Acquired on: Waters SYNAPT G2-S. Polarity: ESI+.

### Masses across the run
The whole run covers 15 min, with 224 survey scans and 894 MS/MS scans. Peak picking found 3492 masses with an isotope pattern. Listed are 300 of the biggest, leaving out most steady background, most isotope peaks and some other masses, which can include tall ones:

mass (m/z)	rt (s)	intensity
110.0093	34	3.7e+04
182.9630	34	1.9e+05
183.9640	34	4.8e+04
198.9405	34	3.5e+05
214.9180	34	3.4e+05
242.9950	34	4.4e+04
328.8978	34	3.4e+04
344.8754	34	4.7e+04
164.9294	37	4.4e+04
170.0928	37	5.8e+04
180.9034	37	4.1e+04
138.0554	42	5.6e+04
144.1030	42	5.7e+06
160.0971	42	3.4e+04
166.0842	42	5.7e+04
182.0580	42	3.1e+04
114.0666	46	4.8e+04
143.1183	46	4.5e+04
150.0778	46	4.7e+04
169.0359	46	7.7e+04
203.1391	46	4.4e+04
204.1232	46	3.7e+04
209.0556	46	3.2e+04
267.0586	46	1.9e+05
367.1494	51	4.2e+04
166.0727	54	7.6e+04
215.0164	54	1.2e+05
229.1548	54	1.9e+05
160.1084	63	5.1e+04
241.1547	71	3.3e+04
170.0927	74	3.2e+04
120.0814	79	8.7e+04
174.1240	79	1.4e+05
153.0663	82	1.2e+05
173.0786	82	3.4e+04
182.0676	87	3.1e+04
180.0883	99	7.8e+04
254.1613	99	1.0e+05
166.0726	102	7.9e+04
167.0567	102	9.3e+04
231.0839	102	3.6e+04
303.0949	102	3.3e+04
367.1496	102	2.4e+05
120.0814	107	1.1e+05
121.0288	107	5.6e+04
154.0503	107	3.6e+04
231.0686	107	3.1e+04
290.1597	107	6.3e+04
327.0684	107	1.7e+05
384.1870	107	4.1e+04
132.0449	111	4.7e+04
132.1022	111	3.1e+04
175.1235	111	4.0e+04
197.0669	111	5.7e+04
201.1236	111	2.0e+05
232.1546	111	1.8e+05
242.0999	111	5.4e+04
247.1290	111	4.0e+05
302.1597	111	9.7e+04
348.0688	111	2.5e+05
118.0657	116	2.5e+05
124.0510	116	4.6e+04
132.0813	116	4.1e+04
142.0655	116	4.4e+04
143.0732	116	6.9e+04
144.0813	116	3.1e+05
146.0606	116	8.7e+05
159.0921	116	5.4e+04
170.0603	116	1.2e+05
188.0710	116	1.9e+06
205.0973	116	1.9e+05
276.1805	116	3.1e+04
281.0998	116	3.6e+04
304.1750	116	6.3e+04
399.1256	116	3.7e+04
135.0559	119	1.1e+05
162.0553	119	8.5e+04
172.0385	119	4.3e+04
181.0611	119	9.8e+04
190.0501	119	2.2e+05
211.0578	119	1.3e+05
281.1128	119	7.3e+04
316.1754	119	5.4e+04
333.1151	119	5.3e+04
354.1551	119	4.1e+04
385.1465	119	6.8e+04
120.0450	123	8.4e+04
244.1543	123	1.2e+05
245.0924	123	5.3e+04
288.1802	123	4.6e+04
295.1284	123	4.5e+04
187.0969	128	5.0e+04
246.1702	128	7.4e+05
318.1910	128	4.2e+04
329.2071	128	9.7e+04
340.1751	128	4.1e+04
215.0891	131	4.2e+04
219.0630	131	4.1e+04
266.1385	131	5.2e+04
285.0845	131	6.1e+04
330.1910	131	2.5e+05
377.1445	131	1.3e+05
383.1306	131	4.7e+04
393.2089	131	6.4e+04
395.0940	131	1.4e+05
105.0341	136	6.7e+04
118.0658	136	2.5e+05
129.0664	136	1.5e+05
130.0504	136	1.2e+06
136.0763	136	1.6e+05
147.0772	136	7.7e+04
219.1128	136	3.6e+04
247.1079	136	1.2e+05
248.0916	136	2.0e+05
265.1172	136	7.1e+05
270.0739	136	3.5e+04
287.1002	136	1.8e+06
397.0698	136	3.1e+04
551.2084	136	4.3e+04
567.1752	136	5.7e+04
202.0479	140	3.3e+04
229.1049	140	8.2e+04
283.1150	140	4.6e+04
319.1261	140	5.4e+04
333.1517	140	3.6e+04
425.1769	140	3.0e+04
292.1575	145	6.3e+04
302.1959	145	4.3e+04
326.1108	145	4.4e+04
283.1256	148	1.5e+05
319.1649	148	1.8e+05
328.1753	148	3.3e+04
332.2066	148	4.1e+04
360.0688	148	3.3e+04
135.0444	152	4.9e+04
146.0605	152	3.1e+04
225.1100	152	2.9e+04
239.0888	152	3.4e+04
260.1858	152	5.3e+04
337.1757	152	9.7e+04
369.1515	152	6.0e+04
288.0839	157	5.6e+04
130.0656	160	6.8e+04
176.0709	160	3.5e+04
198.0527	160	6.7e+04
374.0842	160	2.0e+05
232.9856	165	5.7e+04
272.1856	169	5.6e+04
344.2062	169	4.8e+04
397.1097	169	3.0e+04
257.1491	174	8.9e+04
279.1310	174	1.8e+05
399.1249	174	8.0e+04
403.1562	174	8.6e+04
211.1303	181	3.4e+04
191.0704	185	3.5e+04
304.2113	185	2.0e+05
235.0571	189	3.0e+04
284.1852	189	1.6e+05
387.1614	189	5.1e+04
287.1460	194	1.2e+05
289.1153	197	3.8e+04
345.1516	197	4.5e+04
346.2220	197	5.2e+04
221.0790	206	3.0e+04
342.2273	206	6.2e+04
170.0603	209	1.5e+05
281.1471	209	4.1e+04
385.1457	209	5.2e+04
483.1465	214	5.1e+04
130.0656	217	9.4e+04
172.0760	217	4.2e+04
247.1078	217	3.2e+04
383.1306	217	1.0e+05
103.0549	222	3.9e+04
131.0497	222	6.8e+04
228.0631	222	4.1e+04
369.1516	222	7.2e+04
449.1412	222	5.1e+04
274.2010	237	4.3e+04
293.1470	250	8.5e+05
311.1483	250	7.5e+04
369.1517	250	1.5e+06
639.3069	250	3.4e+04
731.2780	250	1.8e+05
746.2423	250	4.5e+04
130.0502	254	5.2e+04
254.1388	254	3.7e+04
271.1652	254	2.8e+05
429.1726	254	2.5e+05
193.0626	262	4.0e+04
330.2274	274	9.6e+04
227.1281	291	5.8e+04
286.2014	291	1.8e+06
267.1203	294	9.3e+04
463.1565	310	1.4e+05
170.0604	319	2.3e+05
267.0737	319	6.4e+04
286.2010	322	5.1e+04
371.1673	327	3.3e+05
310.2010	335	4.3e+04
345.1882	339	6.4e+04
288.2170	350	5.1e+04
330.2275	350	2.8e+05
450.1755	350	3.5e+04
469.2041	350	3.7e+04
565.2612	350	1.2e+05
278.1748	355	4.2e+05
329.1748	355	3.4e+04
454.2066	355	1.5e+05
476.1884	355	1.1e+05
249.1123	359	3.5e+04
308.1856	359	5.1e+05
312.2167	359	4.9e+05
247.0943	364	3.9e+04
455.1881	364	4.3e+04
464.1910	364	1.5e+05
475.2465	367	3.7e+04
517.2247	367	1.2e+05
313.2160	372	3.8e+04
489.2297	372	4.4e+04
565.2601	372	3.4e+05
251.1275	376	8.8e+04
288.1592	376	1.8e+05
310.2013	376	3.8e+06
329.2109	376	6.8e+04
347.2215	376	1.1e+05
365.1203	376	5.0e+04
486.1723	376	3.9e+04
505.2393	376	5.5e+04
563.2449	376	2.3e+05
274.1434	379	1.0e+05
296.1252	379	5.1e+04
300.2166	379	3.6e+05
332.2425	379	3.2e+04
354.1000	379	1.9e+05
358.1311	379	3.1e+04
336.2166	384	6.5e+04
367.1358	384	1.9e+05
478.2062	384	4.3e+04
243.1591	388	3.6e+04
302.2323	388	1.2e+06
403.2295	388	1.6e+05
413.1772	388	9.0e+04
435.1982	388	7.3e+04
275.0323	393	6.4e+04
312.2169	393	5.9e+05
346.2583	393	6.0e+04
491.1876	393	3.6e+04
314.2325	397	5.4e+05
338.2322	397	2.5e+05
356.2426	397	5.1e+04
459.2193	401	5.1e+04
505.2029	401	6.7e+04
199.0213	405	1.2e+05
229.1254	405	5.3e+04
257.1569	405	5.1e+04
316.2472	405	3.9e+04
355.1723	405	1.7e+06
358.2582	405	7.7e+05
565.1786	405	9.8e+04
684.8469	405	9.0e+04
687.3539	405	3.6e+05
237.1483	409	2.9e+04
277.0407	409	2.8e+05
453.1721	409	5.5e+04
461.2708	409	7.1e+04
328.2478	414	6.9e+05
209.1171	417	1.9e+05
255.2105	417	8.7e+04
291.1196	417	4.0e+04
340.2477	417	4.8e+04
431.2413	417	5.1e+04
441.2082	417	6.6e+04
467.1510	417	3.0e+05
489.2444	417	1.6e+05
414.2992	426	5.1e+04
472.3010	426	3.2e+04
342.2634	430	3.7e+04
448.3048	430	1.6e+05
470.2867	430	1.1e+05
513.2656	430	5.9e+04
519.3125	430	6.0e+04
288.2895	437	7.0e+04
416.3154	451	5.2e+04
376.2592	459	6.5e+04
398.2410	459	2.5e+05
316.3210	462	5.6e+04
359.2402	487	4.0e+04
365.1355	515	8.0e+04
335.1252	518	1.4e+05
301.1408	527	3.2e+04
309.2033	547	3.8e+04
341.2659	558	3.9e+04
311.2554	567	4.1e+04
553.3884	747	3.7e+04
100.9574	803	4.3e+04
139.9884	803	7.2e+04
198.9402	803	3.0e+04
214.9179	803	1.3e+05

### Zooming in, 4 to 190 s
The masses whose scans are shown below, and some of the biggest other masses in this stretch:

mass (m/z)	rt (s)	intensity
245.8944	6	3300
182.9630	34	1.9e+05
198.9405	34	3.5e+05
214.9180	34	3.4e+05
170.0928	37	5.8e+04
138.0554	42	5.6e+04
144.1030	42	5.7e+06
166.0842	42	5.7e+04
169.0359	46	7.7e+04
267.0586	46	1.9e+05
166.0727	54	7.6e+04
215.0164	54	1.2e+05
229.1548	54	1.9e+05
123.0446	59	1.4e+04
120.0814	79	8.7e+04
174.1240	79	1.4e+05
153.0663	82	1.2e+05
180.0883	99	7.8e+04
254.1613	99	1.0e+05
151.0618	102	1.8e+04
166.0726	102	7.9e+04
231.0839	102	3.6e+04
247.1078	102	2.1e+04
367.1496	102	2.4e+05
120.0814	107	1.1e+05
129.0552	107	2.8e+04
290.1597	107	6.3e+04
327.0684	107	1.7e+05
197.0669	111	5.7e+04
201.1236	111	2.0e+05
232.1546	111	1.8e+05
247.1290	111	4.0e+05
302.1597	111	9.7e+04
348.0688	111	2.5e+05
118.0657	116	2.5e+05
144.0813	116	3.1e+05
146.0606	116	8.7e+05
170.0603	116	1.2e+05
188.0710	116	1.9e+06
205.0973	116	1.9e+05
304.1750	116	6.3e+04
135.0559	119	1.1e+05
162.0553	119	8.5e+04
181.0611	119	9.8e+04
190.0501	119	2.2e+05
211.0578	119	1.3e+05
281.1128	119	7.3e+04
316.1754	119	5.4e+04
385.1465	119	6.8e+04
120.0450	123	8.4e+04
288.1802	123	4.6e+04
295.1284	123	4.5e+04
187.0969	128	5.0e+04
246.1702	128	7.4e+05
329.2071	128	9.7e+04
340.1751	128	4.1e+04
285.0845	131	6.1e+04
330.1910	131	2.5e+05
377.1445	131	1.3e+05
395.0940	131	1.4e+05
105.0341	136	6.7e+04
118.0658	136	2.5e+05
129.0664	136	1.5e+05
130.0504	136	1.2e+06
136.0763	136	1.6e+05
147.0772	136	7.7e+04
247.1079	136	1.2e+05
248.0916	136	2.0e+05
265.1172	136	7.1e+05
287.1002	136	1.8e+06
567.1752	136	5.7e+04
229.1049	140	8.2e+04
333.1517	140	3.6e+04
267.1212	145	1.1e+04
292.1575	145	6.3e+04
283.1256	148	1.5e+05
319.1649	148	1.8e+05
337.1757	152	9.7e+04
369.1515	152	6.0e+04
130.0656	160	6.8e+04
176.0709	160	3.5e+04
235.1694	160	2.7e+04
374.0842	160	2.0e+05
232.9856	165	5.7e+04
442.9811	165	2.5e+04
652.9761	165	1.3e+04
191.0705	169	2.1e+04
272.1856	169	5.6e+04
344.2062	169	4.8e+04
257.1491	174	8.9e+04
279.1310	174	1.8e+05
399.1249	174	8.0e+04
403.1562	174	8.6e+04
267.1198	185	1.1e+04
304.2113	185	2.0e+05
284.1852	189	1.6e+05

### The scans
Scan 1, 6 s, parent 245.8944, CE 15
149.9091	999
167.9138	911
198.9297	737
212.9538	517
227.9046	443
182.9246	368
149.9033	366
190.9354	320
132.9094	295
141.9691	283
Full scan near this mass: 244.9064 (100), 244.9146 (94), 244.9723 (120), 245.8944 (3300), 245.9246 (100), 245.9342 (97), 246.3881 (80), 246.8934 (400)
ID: Likely inorganic or metal-containing ion. A better scan would help confirm this. Confidence 0.78.

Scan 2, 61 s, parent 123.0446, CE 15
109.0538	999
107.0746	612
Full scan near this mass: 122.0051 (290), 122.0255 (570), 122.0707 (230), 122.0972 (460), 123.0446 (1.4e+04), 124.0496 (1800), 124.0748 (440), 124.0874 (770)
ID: Best ion formula, uncertain: C7H7O2+. Possibly formed in the source. Some main peaks are unassigned, so the spectrum may be mixed.

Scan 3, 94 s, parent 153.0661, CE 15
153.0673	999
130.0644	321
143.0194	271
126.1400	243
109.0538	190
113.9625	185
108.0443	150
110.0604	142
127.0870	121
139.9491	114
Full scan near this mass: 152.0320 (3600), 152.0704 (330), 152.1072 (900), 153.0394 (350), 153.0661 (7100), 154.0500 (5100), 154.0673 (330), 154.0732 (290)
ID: Ion formula C7H9N2O2+; adduct and structure open. A better scan would help confirm this. Some main peaks are unassigned, so the spectrum may be mixed.

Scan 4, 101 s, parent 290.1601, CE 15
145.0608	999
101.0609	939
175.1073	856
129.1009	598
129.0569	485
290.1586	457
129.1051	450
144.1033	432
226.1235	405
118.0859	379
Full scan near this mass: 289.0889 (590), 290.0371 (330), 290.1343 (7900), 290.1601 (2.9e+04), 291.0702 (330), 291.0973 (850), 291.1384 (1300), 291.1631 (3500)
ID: Best ion formula, uncertain: C13H24NO6+. A better scan would help confirm this. Some main peaks are unassigned, so the spectrum may be mixed.

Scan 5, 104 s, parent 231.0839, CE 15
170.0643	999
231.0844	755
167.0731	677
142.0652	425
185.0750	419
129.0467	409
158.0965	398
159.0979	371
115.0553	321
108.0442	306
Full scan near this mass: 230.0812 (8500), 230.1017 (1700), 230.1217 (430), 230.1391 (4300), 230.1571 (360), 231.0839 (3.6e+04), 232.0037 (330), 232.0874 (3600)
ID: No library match. Formula: undetermined. Low-mass fragments fit 158.0965 C11H12N+, 115.0553 C9H7+.

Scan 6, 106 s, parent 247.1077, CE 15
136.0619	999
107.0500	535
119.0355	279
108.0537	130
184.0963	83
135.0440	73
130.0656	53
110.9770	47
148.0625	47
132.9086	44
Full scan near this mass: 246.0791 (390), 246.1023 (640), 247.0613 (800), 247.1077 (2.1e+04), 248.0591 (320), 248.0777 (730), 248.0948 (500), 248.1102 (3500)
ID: Best ion formula, uncertain: C13H15N2O3+. Confidence 0.71.

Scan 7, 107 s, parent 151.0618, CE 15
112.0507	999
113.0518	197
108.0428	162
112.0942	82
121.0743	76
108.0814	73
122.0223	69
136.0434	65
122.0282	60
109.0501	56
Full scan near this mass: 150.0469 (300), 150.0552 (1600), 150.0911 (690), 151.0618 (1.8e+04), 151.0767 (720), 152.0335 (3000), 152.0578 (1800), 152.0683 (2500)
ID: Ion C6H7N4O+, likely [M+H]+ of C6H6N4O; structure open. A better scan would help confirm this. Confidence 0.70.

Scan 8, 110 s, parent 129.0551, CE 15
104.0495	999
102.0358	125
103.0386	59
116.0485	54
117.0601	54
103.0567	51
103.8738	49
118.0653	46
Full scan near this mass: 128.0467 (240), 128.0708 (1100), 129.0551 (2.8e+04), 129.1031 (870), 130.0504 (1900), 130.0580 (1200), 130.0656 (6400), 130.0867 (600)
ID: Best ion formula, uncertain: C6H9O3+. Possibly formed in the source. Some main peaks are unassigned, so the spectrum may be mixed.

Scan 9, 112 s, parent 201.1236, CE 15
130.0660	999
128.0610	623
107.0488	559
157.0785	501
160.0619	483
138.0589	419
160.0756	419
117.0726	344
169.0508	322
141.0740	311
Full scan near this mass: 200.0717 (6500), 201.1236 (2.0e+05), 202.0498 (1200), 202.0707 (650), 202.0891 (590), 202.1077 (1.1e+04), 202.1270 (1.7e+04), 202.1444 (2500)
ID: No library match. Formula: undetermined.

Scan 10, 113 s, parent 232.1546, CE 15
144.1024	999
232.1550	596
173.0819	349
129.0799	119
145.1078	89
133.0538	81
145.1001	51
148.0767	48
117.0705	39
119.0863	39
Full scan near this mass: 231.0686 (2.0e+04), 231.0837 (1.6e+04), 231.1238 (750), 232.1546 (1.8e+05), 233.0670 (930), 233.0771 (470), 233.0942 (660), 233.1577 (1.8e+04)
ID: Best ion formula, uncertain: C11H22NO4+. Confidence 0.85.

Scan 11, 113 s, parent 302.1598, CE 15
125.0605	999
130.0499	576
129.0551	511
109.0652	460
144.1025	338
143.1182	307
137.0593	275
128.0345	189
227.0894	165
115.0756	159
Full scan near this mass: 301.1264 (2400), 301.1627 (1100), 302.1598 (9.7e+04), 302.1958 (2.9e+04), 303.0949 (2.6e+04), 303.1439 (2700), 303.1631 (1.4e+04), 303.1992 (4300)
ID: Best ion formula, uncertain: C14H24NO6+. Confidence 0.77.

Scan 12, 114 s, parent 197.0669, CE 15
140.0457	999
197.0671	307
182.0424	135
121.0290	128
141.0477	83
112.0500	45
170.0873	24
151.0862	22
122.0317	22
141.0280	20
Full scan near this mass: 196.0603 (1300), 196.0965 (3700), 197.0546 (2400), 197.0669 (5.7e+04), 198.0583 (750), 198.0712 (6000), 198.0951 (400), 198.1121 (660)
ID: [M+H]+ of C7H8N4O3; best candidate, uncertain: 1,7-dimethyluric acid, Cn1c(=O)[nH]c2[nH]c(=O)n(C)c2c1=O. Confidence 0.60. Likely class: Imidazopyrimidines.
Candidates for C7H8N4O3 [M+H]+, with the chance of each:
  60% 1,7-dimethyluric acid, Cn1c(=O)[nH]c2[nH]c(=O)n(C)c2c1=O
  4% 1,3-dimethyluric acid, Cn1c(=O)c2[nH]c(=O)[nH]c2n(C)c1=O
  36% other

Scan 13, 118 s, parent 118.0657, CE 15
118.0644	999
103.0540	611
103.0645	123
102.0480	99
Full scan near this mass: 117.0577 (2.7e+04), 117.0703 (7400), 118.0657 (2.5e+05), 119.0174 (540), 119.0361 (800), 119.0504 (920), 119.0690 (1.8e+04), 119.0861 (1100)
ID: Best ion formula, uncertain: C8H8N+. A better scan would help confirm this.

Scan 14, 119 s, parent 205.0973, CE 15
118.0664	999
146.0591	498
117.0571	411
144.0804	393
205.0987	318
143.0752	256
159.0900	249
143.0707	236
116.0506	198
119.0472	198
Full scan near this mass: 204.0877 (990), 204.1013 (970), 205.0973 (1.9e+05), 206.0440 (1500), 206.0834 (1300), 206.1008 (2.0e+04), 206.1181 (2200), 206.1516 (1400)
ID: Ion formula C11H13N2O2+; adduct and structure open. Confidence 0.99.
Candidates for C11H12N2O2 [M+H]+, with the chance of each:
  9% Tryptophan, NC(Cc1c[nH]c2ccccc12)C(=O)O
  5% 2-amino-3-(3H-indol-3-yl)propanoic acid, NC(CC1C=Nc2ccccc21)C(=O)O
  86% other

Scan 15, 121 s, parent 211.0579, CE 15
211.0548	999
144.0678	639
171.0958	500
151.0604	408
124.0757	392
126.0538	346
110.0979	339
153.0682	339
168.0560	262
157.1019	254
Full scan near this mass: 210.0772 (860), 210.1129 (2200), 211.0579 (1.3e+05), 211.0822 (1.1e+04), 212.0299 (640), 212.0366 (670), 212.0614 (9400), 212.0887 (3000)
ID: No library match. Formula: undetermined.

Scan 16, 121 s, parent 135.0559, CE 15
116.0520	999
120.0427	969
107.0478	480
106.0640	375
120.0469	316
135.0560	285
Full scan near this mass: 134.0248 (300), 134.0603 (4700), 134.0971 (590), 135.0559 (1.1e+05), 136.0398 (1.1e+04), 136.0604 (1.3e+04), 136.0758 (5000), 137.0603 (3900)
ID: Best ion formula, uncertain: C7H7N2O+. A better scan would help confirm this. Some main peaks are unassigned, so the spectrum may be mixed.

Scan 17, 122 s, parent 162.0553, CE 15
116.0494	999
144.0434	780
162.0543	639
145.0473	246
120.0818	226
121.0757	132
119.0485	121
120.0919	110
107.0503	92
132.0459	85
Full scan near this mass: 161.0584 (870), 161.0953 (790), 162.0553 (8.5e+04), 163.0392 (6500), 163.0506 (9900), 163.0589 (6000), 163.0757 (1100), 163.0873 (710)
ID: Ion C9H8NO2+, likely [M+H]+ of C9H7NO2; structure open. Confidence 0.81.

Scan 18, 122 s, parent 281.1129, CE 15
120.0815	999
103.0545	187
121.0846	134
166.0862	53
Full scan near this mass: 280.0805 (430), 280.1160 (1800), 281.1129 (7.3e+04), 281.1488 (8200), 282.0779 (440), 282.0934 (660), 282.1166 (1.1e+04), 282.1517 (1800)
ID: [M+H]+ of C13H16N2O5; best candidate, uncertain: beta-aspartyl-phenylalanine, NC(CC(=O)NC(Cc1ccccc1)C(=O)O)C(=O)O. Confidence 0.54.
Candidates for C13H16N2O5 [M+H]+, with the chance of each:
  54% beta-aspartyl-phenylalanine, NC(CC(=O)NC(Cc1ccccc1)C(=O)O)C(=O)O
  6% Asp-Phe, NC(CC(=O)O)C(=O)NC(Cc1ccccc1)C(=O)O
  40% other

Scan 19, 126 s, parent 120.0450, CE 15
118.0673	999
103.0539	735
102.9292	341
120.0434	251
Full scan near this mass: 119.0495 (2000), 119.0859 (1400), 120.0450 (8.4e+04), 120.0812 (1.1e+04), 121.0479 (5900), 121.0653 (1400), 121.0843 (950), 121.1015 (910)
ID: Best ion formula, uncertain: C7H6NO+. Possibly formed in the source. Some main peaks are unassigned, so the spectrum may be mixed.

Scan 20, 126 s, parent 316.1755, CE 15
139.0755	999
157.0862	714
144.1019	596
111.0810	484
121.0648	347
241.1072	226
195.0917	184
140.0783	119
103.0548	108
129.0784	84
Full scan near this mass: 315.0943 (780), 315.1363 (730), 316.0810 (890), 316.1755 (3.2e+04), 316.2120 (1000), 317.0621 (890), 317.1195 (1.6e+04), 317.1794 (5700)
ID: Best ion formula, uncertain: C15H26NO6+. Confidence 0.64.

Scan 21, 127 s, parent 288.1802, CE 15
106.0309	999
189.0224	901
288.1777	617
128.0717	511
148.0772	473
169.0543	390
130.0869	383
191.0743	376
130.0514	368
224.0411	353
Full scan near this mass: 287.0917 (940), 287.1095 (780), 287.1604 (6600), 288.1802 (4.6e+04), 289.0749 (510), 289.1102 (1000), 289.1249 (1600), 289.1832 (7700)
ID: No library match. Formula: undetermined. Low-mass fragments fit 128.0717 C6H10NO2+.

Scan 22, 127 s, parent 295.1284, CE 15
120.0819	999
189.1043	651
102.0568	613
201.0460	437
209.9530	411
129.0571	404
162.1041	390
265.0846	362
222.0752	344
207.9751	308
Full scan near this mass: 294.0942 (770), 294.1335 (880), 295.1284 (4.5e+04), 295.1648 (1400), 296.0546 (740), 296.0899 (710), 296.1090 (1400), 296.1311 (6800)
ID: Ion formula C14H19N2O5+; adduct and structure open. A better scan would help confirm this. Some main peaks are unassigned, so the spectrum may be mixed.

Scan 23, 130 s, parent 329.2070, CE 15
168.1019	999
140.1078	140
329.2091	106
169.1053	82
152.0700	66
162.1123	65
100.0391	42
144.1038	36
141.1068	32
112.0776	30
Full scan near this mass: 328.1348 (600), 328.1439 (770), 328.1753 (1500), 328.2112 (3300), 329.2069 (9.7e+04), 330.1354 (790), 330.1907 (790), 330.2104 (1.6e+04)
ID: Best ion formula, uncertain: C16H29N2O5+. Confidence 0.74.
Candidates for C16H28N2O5 [M+H]+, with the chance of each:
  21% C[N+](C)(C)CC(CC(=O)[O-])OC(=O)CCC(=O)N1CCCCC1 (in silico)
  79% other

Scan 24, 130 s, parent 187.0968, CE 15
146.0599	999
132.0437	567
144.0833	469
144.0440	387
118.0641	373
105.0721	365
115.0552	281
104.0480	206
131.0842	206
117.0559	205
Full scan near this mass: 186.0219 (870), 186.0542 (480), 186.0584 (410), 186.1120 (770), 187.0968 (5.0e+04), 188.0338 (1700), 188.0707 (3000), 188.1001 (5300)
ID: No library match. Formula: undetermined.

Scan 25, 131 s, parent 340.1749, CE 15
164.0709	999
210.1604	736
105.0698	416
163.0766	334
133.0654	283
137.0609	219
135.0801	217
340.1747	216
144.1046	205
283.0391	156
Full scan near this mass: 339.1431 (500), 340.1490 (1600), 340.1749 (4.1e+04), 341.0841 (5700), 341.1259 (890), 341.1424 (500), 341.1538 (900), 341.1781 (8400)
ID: Ion C17H26NO6+, likely [M+H]+ of C17H25NO6; structure open. A better scan would help confirm this. Confidence 0.84.
Candidates for C17H25NO6 [M+H]+, with the chance of each:
  12% COc1cc(CCC(=O)OC(CC(=O)[O-])C[N+](C)(C)C)ccc1O (in silico)
  88% other

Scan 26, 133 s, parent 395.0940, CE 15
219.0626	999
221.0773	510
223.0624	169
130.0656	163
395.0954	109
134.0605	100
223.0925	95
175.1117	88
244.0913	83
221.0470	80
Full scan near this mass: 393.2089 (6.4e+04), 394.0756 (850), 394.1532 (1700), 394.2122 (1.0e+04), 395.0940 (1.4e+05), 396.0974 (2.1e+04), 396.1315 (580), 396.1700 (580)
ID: Best ion formula, uncertain: C16H20NaO10+. A better scan would help confirm this. Confidence 0.90.

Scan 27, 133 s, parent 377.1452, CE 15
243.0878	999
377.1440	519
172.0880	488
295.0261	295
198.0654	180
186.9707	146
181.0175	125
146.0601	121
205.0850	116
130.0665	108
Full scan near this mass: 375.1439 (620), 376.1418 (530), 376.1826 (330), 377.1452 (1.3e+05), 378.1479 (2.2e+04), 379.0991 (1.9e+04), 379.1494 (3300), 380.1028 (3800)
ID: [M+H]+ of C17H20N4O6; best candidate, uncertain: Riboflavin, Cc1cc2nc3c(=O)[nH]c(=O)nc-3n(CC(O)C(O)C(O)CO)c2cc1C. Confidence 0.63.
Candidates for C17H20N4O6 [M+H]+, with the chance of each:
  63% Riboflavin, Cc1cc2nc3c(=O)[nH]c(=O)nc-3n(CC(O)C(O)C(O)CO)c2cc1C
  9% Cc1cc2nc(-c3nnco3)c(=O)n(CC(O)C(O)C(O)CO)c2cc1C
  7% Cc1cc2nc3[nH]c(=O)n(CC(O)C(O)C(O)CO)c(=O)c3nc2cc1C
  4% Cc1cc2nc3c(=O)[nH]c(=O)[nH]c3nc2cc1CCC(O)C(O)C(O)CO
  4% Cc1cccc2c1nc1c(=O)n(C)c(=O)nc-1n2CC(O)C(O)C(O)CO
  13% other

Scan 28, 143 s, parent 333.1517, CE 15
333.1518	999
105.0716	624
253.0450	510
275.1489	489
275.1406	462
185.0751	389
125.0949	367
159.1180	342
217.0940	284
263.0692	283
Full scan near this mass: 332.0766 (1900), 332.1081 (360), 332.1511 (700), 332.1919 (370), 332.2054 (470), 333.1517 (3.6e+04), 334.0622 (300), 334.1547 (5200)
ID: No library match. Formula: undetermined. Low-mass fragments fit 159.1180 C12H15+.

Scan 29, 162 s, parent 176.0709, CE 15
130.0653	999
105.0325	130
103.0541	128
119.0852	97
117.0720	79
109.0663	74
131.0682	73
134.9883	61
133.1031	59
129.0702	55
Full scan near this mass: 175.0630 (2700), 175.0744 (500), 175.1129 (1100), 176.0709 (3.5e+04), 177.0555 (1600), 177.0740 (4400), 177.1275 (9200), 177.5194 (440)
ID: Ion C10H10NO2+, likely [M+H]+ of C10H9NO2; structure open. Confidence 0.77.

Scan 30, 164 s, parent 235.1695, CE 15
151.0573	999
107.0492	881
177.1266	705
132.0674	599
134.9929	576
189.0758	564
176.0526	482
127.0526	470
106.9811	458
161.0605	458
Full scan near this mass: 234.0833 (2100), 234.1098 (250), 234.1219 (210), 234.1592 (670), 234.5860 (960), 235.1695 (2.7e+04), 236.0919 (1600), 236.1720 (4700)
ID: Best ion formula, uncertain: C15H23O2+. Some main peaks are unassigned, so the spectrum may be mixed.

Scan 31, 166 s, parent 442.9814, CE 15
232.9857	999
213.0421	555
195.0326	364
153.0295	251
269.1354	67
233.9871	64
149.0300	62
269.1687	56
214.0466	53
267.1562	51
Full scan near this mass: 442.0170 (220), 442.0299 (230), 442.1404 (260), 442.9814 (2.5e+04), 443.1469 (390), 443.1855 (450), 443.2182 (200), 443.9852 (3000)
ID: Likely inorganic or metal-containing ion. A better scan would help confirm this. Confidence 0.78.

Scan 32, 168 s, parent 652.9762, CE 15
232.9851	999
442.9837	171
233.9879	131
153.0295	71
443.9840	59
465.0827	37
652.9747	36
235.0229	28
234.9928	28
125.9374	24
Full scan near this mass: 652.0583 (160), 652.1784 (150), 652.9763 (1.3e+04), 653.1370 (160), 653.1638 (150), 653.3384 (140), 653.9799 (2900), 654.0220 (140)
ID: Likely inorganic or metal-containing ion. Confidence 0.80.

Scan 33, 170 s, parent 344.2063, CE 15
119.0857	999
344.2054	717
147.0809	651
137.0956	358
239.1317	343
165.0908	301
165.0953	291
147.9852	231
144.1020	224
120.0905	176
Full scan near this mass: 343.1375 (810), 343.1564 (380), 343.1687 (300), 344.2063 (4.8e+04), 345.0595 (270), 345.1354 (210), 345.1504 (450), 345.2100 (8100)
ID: A weak lead: CAR 10:2;O2, C17H29NO6, [M+H]+. A better scan would help confirm this. Confidence 0.57.

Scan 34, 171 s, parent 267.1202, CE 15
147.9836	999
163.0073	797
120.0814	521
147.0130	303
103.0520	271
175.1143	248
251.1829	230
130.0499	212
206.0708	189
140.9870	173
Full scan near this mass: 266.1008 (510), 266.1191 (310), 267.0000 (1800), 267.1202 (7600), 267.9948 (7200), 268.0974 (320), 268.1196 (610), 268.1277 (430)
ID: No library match. Formula: undetermined. Low-mass fragments fit 130.0499 C5H8NO3+, 120.0814 C8H10N+.

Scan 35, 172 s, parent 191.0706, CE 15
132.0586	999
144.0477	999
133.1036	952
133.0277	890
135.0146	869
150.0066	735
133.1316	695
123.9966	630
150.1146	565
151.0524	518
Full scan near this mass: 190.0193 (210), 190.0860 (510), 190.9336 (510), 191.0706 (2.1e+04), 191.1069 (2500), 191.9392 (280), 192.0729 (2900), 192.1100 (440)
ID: Ion formula C11H11O3+; adduct and structure open. A better scan would help confirm this. Some main peaks are unassigned, so the spectrum may be mixed.

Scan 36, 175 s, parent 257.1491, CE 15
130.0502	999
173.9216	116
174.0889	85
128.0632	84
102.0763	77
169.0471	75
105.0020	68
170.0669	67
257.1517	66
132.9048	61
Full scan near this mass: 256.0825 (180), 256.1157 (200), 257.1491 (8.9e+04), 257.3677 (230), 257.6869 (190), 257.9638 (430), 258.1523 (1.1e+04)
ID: Best ion formula, uncertain: C12H21N2O4+. Confidence 0.54.

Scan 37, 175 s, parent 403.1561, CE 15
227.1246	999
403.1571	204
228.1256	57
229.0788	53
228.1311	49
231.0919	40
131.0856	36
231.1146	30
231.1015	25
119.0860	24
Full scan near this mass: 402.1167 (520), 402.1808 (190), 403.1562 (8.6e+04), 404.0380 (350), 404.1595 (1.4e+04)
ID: Ion C16H28NaO10+, likely [M+Na]+ of C16H28O10; structure open. Confidence 0.76.

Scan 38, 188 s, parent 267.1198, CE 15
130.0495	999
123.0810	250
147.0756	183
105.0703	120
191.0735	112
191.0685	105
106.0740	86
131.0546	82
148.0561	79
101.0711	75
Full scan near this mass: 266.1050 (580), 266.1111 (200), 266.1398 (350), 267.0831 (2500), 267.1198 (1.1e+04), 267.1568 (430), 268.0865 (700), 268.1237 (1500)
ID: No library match. Tentative formulas, best first: C10H15N6O3+, score 0.10. Low-mass fragments fit 147.0756 C5H11N2O3+, 105.0703 C8H9+, 101.0711 C4H9N2O+.

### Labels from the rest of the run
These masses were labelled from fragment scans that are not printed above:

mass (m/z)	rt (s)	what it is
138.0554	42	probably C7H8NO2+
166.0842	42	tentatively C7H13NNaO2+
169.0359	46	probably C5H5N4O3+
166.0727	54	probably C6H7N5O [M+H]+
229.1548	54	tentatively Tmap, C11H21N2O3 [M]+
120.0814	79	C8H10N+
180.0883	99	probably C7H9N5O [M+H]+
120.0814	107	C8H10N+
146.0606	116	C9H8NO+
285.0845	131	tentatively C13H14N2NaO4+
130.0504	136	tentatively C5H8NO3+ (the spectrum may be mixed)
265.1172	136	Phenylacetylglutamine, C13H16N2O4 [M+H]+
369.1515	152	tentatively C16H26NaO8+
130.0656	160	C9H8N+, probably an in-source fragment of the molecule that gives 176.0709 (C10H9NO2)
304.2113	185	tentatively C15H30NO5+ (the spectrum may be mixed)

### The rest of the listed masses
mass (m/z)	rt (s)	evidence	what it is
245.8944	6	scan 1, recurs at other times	probably an inorganic or metal-containing ion (perhaps background, or a peak's tail)
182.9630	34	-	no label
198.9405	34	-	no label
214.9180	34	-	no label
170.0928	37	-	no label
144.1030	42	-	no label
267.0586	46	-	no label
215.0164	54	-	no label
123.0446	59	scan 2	tentatively C7H7O2+ (the spectrum may be mixed)
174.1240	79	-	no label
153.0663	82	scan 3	probably C7H9N2O2+ (the spectrum may be mixed)
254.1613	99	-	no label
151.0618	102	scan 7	probably C6H6N4O [M+H]+
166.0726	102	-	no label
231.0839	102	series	probably a PEG-type polymer or detergent, in a series with steps of C2H4O
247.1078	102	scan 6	tentatively C13H15N2O3+
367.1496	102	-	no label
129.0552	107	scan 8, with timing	C6H9O3+, probably an in-source fragment of the molecule that gives 302.1597 (tentatively C14H24NO6+)
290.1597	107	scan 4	tentatively C13H24NO6+ (the spectrum may be mixed)
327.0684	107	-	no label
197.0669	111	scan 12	tentatively 1,7-dimethyluric acid, C7H8N4O3 [M+H]+
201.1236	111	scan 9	no label
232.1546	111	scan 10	tentatively C11H22NO4+
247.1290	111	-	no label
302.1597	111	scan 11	tentatively C14H24NO6+
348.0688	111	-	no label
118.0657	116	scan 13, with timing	C8H8N+, probably an in-source fragment of the molecule that gives 205.0973 (C11H9NO2)
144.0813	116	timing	probably an in-source fragment of the molecule that gives 205.0973 (C11H9NO2)
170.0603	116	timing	probably [M+H-H2O]+ of the molecule that gives 205.0973 (C11H9NO2)
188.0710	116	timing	probably [M+H]+ of the molecule that gives 205.0973 (C11H9NO2)
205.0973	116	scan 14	C11H13N2O2+, which with 188.0710, 170.0603, 118.0657 and 144.0813 fits [M+NH4]+ of C11H9NO2
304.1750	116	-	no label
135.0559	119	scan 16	tentatively C7H7N2O+ (the spectrum may be mixed)
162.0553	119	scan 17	probably C9H7NO2 [M+H]+
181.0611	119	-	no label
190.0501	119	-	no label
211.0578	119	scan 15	no label
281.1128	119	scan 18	tentatively beta-aspartyl-phenylalanine, C13H16N2O5 [M+H]+
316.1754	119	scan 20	tentatively C15H26NO6+
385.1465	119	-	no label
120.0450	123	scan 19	tentatively C7H6NO+ (the spectrum may be mixed)
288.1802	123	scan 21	no label
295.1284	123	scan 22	probably C14H19N2O5+ (the spectrum may be mixed)
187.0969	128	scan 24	no label
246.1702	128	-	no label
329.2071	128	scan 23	tentatively C16H29N2O5+
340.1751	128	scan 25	probably C17H25NO6 [M+H]+
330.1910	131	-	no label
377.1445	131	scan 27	tentatively Riboflavin, C17H20N4O6 [M+H]+
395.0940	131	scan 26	tentatively C16H20NaO10+
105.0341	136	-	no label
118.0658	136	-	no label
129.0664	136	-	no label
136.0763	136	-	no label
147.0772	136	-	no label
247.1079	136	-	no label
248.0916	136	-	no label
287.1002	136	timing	probably [M+Na]+ of the molecule that gives 265.1172 (Phenylacetylglutamine)
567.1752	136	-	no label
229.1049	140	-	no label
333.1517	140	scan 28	no label
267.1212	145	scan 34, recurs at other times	no label (perhaps background, or a peak's tail)
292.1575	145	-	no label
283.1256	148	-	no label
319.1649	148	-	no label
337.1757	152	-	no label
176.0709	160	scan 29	probably C10H9NO2 [M+H]+
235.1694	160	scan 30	tentatively C15H23O2+ (the spectrum may be mixed)
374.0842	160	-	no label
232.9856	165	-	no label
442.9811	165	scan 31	probably an inorganic or metal-containing ion
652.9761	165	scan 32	probably an inorganic or metal-containing ion
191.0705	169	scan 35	probably C11H11O3+ (the spectrum may be mixed)
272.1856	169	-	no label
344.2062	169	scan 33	tentatively CAR 10:2;O2, C17H29NO6 [M+H]+
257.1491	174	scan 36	tentatively C12H21N2O4+
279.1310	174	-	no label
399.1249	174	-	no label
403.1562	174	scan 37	probably C16H28O10 [M+Na]+
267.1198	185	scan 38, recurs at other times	no label (perhaps background, or a peak's tail)
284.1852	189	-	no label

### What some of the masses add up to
- At 116 s, 5 masses probably come from one molecule, C11H9NO2: 205.0973 [M+NH4]+, 188.0710 [M+H]+, 170.0603 [M+H-H2O]+, 118.0657 fragment and 144.0813 fragment.
- At 136 s, 2 masses probably come from one molecule, Phenylacetylglutamine (C13H16N2O4): 265.1172 [M+H]+ and 287.1002 [M+Na]+.
- At 160 s, 2 masses probably come from one molecule, C10H9NO2: 176.0709 [M+H]+ and 130.0656 fragment.